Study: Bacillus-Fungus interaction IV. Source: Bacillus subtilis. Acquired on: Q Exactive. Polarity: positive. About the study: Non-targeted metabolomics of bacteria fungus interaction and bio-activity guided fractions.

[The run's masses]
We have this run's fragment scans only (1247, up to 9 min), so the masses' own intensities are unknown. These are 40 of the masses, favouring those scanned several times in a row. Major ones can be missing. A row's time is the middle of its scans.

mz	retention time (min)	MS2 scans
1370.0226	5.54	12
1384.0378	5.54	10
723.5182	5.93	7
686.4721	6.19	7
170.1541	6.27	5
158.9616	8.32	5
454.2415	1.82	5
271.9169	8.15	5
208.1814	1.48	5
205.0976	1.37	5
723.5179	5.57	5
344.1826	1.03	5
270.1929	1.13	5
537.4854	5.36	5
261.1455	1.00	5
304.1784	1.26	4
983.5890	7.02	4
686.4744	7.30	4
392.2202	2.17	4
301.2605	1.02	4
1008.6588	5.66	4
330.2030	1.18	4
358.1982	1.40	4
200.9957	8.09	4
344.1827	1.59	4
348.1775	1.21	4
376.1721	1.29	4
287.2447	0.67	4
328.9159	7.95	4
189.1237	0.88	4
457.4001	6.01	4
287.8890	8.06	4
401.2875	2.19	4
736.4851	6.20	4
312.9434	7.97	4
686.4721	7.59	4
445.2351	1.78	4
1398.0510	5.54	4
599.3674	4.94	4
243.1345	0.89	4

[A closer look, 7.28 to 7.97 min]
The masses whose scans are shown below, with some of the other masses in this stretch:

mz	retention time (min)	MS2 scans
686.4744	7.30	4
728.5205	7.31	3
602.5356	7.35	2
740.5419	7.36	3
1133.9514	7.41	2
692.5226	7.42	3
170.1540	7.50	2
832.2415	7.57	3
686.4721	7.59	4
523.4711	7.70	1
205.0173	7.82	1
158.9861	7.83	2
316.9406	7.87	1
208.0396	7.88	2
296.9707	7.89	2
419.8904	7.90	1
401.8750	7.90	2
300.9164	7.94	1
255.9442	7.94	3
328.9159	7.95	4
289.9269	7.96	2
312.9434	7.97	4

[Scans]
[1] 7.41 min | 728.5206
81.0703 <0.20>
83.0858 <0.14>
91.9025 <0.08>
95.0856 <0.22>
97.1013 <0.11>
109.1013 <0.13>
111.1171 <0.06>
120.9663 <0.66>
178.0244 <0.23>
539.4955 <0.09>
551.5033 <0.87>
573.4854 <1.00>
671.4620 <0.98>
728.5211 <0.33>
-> C38H76NNaO8P+; most likely C38H76NO8P as [M+Na]+. No structure assigned. Estimated probability 0.97. Likely class: Glycerophospholipids.
Candidates for C38H76NO8P [M+Na]+, with the chance of each:
PE-NMe(16:0/16:0), CCCCCCCCCCCCCCCC(=O)OCC(COP(=O)(O)OCCNC)OC(=O)CCCCCCCCCCCCCCC: 7%
CCCCCCCCCCCCCCCCC(=O)OCC(COP(=O)(O)OCCNC)OC(=O)CCCCCCCCCCCCCC (in silico): 6%
CCCCCCCCCCCCCCCCC(=O)OC(COC(=O)CCCCCCCCCCCCCC)COP(=O)(O)OCCNC (in silico): 3%
PE-NMe(18:0/14:0), CCCCCCCCCCCCCCCCCC(=O)OCC(COP(=O)(O)OCCNC)OC(=O)CCCCCCCCCCCCC: 3%
other: 81%
Annotated peaks:
81.0703: C6H9+
83.0858: C6H11+
95.0856: C7H11+
97.1013: C7H13+
109.1013: C8H13+
111.1171: C8H15+
178.0244: C3H10NNaO4P+
573.4854: C35H66NaO4+
671.4620: C35H69NaO8P+
728.5211: C38H76NNaO8P+ precursor

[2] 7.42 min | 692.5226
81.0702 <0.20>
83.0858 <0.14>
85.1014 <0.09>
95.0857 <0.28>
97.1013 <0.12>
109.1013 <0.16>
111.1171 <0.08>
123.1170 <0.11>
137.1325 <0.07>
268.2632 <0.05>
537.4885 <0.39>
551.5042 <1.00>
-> PE 32:0, C37H74NO8P, [M+H]+; phosphatidylethanolamine by its class-specific fragments. Sum composition; the individual chains are not resolved.
Annotated peaks:
81.0702: C6H9+
83.0858: C6H11+
85.1014: C6H13+
95.0857: C7H11+
97.1013: C7H13+
109.1013: C8H13+
111.1171: C8H15+
123.1170: C9H15+
137.1325: C10H17+
268.2632: C17H34NO+
537.4885: C34H65O4+
551.5042: C35H67O4+

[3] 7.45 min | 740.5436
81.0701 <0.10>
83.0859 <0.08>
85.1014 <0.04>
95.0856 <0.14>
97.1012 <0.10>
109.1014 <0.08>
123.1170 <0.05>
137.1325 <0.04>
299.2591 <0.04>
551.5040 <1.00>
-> [M+NH4]+ of PG 32:0, C38H75O10P (rule-based lipid annotation). Only the total of carbons and double bonds is known.
Annotated peaks:
81.0701: C6H9+
83.0859: C6H11+
85.1014: C6H13+
95.0856: C7H11+
97.1012: C7H13+
109.1014: C8H13+
123.1170: C9H15+
551.5040: C35H67O4+

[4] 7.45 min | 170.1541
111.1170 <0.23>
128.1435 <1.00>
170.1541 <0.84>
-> C10H20NO+; most likely C10H19NO as [M+H]+. No structure assigned. Estimated probability 0.92.
Annotated peaks:
111.1170: C8H15+
128.1435: C8H18N+
170.1541: C10H20NO+ precursor

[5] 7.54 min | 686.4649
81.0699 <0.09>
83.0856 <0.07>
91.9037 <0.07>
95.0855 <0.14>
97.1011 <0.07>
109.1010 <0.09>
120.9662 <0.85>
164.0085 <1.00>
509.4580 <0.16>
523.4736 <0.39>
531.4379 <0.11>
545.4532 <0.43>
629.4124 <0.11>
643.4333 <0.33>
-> Fragments with one fitting formula: 109.1010 C8H13+, 97.1011 C7H13+, 95.0855 C7H11+, 83.0856 C6H11+, 81.0699 C6H9+.

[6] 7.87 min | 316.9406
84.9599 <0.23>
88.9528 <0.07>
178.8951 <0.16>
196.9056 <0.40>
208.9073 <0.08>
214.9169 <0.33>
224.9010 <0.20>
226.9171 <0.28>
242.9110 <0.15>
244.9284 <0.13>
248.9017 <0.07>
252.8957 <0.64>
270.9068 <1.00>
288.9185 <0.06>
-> Likely inorganic or metal-containing ion. Estimated probability 0.80.

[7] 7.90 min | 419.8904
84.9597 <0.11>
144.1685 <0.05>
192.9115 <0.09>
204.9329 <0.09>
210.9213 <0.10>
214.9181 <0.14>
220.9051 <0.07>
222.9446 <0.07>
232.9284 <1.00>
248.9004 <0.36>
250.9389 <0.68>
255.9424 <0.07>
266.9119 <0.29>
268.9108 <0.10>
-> Likely inorganic or metal-containing ion. Estimated probability 0.80.

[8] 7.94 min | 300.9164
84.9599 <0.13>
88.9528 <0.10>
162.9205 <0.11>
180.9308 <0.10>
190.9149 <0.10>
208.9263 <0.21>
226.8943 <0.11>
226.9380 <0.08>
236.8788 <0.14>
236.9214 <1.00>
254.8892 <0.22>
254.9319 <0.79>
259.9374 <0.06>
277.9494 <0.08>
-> Likely inorganic or metal-containing ion. Estimated probability 0.80.

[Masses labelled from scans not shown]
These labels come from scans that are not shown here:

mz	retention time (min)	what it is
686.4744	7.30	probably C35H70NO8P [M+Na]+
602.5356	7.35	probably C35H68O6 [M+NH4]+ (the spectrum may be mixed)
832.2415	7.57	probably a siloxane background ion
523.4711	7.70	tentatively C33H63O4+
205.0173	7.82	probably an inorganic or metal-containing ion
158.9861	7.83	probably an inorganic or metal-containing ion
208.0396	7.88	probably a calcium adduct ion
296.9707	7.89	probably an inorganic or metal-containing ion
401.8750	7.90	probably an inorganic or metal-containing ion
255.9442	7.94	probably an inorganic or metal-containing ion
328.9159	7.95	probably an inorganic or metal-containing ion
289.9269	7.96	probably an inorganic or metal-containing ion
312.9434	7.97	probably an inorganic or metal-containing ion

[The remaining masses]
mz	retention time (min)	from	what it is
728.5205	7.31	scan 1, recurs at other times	probably C38H76NO8P [M+Na]+ (perhaps background, or a peak's tail)
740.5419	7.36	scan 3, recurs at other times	PG 32:0 or its isomer BMP, C38H75O10P [M+NH4]+ (perhaps background, or a peak's tail)
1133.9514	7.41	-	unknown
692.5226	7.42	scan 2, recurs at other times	PE 32:0, C37H74NO8P [M+H]+ (perhaps background, or a peak's tail)
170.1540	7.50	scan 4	probably C10H19NO [M+H]+
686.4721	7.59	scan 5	unknown
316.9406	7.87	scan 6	probably an inorganic or metal-containing ion
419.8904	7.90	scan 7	probably an inorganic or metal-containing ion
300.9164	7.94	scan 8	probably an inorganic or metal-containing ion